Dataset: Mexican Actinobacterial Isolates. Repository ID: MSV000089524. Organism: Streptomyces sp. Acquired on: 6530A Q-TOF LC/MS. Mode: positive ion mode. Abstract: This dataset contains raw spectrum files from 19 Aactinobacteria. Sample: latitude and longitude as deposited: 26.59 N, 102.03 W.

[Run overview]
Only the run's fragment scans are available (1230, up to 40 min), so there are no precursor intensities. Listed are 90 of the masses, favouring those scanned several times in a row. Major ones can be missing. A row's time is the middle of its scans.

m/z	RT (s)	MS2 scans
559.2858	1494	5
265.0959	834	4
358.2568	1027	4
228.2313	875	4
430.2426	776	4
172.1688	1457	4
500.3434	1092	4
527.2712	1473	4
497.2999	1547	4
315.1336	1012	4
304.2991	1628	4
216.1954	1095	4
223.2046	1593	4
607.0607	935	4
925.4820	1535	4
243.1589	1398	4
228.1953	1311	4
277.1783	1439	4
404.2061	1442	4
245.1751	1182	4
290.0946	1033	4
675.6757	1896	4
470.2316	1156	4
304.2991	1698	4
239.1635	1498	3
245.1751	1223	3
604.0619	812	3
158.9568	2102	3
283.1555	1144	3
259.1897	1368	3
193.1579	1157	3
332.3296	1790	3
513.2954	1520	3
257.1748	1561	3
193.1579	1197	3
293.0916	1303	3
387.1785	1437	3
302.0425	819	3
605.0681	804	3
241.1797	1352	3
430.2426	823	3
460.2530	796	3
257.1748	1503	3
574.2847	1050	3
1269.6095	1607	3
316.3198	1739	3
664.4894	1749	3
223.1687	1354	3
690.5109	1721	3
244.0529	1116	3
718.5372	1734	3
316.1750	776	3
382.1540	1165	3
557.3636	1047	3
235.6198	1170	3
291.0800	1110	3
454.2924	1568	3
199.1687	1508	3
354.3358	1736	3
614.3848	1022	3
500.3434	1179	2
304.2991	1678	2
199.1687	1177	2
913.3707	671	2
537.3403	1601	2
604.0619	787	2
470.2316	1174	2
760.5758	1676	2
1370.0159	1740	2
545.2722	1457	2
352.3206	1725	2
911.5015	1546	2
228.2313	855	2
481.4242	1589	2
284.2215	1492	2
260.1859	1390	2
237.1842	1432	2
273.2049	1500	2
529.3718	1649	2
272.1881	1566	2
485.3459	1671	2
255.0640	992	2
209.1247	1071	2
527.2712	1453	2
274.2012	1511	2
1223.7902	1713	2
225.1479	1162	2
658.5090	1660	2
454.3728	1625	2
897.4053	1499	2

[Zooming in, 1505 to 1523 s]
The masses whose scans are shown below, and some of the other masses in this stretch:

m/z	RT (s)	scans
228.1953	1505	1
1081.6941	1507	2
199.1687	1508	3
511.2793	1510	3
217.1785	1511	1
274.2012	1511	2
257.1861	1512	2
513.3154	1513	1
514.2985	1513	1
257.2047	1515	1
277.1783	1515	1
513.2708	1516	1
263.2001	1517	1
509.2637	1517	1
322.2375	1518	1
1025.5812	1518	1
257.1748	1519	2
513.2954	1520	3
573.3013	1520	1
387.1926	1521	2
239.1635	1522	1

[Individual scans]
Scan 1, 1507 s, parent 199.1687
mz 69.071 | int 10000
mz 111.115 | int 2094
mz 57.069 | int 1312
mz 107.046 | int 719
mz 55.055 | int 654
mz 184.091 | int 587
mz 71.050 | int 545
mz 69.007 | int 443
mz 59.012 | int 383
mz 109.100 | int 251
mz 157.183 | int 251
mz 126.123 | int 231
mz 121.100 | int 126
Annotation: Composition C12H23O2+; not identified further. Confidence 1.00.
Chance of each structure for C12H24O3 [M+H-H2O]+: 0.16 CC(C)C(=O)OCC(C)(C)C(O)C(C)C | 0.84 other
Peak assignments: 55.055 = C4H7+ (loss of C8H16O2) | 57.069 = C4H9+ (loss of C8H14O2) | 69.071 = C5H9+ (loss of C7H14O2) | 71.050 = C4H7O+ (loss of C8H16O) | 111.115 = C8H15+ (loss of C4H8O2)

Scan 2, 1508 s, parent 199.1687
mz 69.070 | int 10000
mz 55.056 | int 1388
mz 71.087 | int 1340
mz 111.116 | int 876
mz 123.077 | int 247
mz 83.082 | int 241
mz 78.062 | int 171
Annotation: Composition C12H23O2+; not identified further. Confidence 1.00.
Peak assignments: 69.070 = C5H9+ (loss of C7H14O2) | 71.087 = C5H11+ (loss of C7H12O2) | 111.116 = C8H15+ (loss of C4H8O2)

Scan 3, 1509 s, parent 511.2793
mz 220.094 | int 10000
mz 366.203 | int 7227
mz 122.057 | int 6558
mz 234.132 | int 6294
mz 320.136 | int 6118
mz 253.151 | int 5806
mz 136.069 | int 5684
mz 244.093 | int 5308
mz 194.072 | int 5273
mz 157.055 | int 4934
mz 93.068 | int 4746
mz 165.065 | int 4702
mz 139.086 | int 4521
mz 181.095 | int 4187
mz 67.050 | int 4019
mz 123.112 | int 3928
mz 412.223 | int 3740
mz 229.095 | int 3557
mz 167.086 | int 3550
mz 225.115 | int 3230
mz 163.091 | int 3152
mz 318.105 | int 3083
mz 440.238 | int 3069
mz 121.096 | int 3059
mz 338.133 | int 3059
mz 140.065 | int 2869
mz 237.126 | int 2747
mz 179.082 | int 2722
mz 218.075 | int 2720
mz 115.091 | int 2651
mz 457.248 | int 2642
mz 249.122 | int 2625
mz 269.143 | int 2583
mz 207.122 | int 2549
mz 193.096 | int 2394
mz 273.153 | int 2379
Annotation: Precursor loses 3 H2O to 457.248. Low-mass fragments fit 121.096 C4H13N2O2+.

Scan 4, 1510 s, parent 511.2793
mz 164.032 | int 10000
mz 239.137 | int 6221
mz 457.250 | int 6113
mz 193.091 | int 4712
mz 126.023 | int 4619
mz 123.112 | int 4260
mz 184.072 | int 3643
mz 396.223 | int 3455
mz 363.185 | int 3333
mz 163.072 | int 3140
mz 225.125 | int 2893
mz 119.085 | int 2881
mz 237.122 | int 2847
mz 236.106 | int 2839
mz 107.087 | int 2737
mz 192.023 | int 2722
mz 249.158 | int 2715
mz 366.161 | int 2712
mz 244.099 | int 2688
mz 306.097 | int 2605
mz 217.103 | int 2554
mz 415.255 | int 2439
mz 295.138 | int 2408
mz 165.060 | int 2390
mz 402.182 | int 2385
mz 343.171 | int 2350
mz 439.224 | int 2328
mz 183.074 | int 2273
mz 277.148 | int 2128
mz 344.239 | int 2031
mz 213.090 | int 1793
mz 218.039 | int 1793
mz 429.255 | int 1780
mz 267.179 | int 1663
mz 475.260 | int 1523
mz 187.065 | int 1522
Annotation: Precursor loses 2 H2O to 475.260, 3 H2O to 457.250. Low-mass fragments fit 107.087 C8H11+.

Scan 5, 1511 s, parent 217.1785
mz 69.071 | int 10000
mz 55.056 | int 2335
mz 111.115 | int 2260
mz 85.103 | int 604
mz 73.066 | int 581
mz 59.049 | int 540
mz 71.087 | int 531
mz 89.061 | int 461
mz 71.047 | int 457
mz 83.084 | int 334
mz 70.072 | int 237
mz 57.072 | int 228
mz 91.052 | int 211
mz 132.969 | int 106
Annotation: Likely formula C12H24O3 ([M+H]+, ion C12H25O3+). Confidence 0.95.
Chance of each structure for C12H24O3 [M+H]+: 0.28 CC(C)C(=O)OCC(C)(C)C(O)C(C)C | 0.07 (1-hydroxy-2,2,4-trimethylpentan-3-yl) 2-methylpropanoate, CC(C)C(=O)OC(C(C)C)C(C)(C)CO | 0.03 3-hydroxy-2,4,4-trimethylpentyl 2-methylpropanoate, CC(C)C(=O)OCC(C)C(O)C(C)(C)C | 0.03 CC(C)C(=O)OC(C(C)CO)C(C)(C)C | 0.59 other
Peak assignments: 59.049 = C3H7O+ (loss of C9H18O2) | 69.071 = C5H9+ (loss of C7H16O3) | 71.047 = C4H7O+ (loss of C8H18O2) | 71.087 = C5H11+ (loss of C7H14O3) | 73.066 = C4H9O+ (loss of C8H16O2) | 111.115 = C8H15+ (loss of C4H10O3)

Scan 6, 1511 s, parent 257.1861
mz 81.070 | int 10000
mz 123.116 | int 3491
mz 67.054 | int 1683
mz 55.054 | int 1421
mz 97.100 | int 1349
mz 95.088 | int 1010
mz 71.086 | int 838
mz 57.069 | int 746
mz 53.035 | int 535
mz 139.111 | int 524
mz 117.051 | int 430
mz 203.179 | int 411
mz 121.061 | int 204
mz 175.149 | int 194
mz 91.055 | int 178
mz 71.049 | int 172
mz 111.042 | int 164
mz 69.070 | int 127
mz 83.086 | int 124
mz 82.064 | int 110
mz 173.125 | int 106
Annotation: Formula candidates: C13H25N2O3+, score 0.45. Low-mass fragments fit 97.100 C7H13+, 71.086 C5H11+, 57.069 C4H9+, 55.054 C4H7+.

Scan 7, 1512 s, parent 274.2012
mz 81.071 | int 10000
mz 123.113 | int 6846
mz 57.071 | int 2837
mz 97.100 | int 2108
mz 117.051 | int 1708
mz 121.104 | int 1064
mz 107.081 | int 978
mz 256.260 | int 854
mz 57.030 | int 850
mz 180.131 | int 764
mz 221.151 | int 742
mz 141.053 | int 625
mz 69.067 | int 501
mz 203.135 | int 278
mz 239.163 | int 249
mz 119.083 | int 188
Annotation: Tentative composition C14H28NO4+. Confidence 0.69.
Peak assignments: 57.071 = C4H9+ | 81.071 = C6H9+ (loss of C8H19NO4) | 97.100 = C7H13+ (loss of C7H15NO4) | 141.053 = C7H9O3+ | 221.151 = C14H21O2+ (loss of 2 H2O + NH3)

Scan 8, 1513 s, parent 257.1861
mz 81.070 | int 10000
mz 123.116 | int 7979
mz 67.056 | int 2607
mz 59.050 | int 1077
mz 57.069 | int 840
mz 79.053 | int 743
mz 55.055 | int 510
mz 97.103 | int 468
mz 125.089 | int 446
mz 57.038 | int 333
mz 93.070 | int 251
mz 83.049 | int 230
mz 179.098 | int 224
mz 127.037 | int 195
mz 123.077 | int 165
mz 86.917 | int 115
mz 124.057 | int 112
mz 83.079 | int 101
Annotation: Low-mass fragments fit 67.056 C5H7+, 59.050 C3H7O+, 57.069 C4H9+, 55.055 C4H7+.

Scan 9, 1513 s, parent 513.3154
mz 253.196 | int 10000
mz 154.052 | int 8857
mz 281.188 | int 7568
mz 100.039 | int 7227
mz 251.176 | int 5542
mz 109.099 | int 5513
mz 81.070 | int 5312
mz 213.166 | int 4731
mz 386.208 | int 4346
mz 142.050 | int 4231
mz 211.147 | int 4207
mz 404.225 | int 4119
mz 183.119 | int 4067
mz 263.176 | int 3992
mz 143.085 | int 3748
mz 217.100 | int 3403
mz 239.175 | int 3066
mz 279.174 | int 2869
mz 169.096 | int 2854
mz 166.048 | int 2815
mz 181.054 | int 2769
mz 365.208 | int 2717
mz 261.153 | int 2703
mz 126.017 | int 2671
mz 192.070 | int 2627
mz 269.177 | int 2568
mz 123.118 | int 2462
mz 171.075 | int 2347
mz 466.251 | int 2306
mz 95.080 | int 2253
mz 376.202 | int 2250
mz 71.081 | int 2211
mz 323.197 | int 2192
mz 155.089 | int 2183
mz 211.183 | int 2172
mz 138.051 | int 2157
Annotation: Formula candidates: C30H45N2O3S+, score 0.08. Low-mass fragments fit 123.118 C9H15+.

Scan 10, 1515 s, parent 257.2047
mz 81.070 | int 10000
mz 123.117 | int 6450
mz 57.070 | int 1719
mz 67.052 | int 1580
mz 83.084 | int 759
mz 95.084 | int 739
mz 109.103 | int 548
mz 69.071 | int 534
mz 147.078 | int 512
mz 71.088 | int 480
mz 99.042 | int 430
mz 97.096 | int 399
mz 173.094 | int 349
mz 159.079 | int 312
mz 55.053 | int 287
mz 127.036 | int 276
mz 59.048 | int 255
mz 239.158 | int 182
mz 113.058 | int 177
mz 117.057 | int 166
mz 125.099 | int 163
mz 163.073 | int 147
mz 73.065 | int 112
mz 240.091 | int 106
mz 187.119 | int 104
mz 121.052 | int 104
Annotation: Formula candidates: C14H29N2S+, score 0.29. Low-mass fragments fit 109.103 C8H13+, 83.084 C6H11+, 69.071 C5H9+, 57.070 C4H9+.

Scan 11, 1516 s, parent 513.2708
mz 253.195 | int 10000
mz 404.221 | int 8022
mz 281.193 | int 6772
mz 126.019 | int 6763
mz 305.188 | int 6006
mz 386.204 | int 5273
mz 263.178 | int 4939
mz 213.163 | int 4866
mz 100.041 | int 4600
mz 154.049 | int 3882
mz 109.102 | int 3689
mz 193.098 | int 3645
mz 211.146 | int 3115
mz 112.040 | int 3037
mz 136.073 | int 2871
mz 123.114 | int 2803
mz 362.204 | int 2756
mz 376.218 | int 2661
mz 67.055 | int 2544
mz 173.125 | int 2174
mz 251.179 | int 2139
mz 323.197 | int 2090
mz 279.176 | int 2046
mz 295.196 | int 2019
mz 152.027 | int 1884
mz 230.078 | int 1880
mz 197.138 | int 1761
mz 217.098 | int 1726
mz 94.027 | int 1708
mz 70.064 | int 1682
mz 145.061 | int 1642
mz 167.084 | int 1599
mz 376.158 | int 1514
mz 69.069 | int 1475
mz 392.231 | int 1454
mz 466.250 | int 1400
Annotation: Low-mass fragments fit 112.040 C5H6NO2+, 109.102 C8H13+, 100.041 C4H6NO2+, 70.064 C4H8N+, 69.069 C5H9+, 67.055 C5H7+.

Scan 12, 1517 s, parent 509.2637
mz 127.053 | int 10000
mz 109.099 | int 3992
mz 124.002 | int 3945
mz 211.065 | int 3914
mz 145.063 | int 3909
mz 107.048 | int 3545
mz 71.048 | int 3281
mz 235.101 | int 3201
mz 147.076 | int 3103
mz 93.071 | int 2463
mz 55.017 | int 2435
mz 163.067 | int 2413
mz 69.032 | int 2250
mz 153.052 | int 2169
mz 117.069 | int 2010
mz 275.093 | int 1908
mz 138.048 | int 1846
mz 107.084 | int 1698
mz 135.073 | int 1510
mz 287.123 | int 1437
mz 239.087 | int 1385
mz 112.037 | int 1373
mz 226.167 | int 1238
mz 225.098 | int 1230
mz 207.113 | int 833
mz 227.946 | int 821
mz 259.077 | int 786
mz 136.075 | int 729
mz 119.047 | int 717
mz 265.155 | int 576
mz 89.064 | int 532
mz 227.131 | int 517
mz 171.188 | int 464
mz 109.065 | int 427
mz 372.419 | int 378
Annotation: Low-mass fragments fit 93.071 C7H9+, 55.017 C3H3O+.

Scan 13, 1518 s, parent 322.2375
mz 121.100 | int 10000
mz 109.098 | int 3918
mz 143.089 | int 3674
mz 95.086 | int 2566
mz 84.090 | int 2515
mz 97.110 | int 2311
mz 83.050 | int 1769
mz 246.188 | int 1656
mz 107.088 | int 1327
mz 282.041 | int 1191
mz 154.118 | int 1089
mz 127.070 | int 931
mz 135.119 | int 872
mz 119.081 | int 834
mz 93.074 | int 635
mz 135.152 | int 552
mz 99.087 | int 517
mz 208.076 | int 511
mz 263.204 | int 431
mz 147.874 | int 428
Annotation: Tentative composition C19H32NO3+. Much of the strong signal is not assigned to this ion.

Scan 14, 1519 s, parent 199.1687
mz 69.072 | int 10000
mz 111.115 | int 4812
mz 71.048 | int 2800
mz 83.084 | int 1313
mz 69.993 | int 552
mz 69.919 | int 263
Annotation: Composition C12H23O2+; not identified further. Much of the strong signal is not assigned to this ion.

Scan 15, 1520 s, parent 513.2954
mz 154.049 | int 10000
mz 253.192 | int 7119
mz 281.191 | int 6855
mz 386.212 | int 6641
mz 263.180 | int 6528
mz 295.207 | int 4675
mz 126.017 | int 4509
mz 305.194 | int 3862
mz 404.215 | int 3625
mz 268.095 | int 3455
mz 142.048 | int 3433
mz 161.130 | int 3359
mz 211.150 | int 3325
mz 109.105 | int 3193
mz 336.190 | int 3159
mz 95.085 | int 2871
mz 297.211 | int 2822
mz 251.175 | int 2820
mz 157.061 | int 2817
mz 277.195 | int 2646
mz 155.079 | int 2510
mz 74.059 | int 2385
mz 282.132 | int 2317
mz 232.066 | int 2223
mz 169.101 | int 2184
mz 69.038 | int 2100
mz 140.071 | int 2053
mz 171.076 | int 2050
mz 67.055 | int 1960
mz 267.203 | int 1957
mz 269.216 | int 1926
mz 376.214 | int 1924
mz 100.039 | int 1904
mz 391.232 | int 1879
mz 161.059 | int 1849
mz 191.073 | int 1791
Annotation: Low-mass fragments fit 74.059 C3H8NO+, 67.055 C5H7+.

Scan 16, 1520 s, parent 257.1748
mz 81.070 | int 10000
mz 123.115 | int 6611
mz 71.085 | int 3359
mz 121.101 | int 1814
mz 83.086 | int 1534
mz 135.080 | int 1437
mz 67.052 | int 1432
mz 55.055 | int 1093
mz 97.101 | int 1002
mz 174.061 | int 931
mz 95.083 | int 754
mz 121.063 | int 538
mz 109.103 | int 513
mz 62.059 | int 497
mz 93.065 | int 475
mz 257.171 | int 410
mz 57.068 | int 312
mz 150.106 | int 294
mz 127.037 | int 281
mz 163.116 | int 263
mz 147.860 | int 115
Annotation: Tentative composition C14H25O4+. Confidence 0.58.
Chance of each structure for C14H24O4 [M+H]+: 0.10 CC(C)CCCCCC(=O)OCC1COC(=O)C1 (in silico) | 0.90 other
Peak assignments: 55.055 = C4H7+ | 67.052 = C5H7+ (loss of C9H18O4) | 71.085 = C5H11+ (loss of C9H14O4) | 81.070 = C6H9+ (loss of C8H16O4) | 83.086 = C6H11+ (loss of C8H14O4) | 97.101 = C7H13+ (loss of C7H12O4) | 121.063 = C8H9O+ | 121.101 = C9H13+ (loss of C5H12O4) | 123.115 = C9H15+ (loss of C5H10O4) | 135.080 = C9H11O+ | 257.171 = precursor

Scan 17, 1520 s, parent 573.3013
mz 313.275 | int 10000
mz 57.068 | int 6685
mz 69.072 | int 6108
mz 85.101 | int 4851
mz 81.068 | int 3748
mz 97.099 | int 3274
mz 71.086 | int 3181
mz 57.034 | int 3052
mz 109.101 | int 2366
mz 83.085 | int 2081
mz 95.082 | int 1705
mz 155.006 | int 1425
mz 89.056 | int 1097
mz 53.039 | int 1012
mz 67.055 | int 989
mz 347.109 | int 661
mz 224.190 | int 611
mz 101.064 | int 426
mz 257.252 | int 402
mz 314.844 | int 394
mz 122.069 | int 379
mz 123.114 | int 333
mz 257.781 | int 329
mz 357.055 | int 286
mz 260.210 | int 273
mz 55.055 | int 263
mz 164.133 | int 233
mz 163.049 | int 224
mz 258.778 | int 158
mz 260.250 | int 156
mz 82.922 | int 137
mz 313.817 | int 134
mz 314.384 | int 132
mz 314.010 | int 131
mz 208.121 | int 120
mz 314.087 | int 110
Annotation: Likely the lipid LPI 16:0 (C25H49O12P, [M+H]+). Confidence 0.75.
Peak assignments: 53.039 = C4H5+ | 57.034 = C3H5O+ | 57.068 = C4H9+ | 67.055 = C5H7+ | 71.086 = C5H11+ | 81.068 = C6H9+ | 83.085 = C6H11+ | 85.101 = C6H13+ | 109.101 = C8H13+ | 313.275 = C19H37O3+ | 347.109 = C11H24O10P+

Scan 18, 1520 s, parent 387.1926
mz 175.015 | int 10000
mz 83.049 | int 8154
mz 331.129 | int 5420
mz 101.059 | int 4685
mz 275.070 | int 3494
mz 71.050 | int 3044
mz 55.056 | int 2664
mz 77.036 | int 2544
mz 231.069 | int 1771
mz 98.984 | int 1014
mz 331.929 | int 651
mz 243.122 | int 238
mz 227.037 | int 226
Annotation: Tentative composition C21H27N2O5+. Confidence 0.75.
Peak assignments: 71.050 = C4H7O+ | 83.049 = C5H7O+ | 101.059 = C5H9O2+ | 331.129 = C17H19N2O5+ (loss of C4H8)

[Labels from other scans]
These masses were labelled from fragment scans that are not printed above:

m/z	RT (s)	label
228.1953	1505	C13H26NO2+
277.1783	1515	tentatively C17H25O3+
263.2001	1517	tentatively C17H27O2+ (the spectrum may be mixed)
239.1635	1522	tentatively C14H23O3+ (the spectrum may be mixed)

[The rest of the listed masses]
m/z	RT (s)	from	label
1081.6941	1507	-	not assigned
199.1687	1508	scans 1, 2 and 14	C12H23O2+
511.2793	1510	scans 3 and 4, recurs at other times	not assigned (perhaps background, or a peak's tail)
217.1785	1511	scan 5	probably C12H24O3 [M+H]+
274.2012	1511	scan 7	tentatively C14H28NO4+
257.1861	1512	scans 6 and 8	not assigned
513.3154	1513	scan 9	not assigned
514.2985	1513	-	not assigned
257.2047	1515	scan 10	not assigned
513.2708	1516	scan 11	not assigned
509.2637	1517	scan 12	not assigned
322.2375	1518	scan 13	tentatively C19H32NO3+ (the spectrum may be mixed)
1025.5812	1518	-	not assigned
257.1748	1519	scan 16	tentatively C14H25O4+
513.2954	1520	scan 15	not assigned
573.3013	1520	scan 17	likely LPI 16:0, C25H49O12P [M+H]+
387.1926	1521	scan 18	tentatively C21H27N2O5+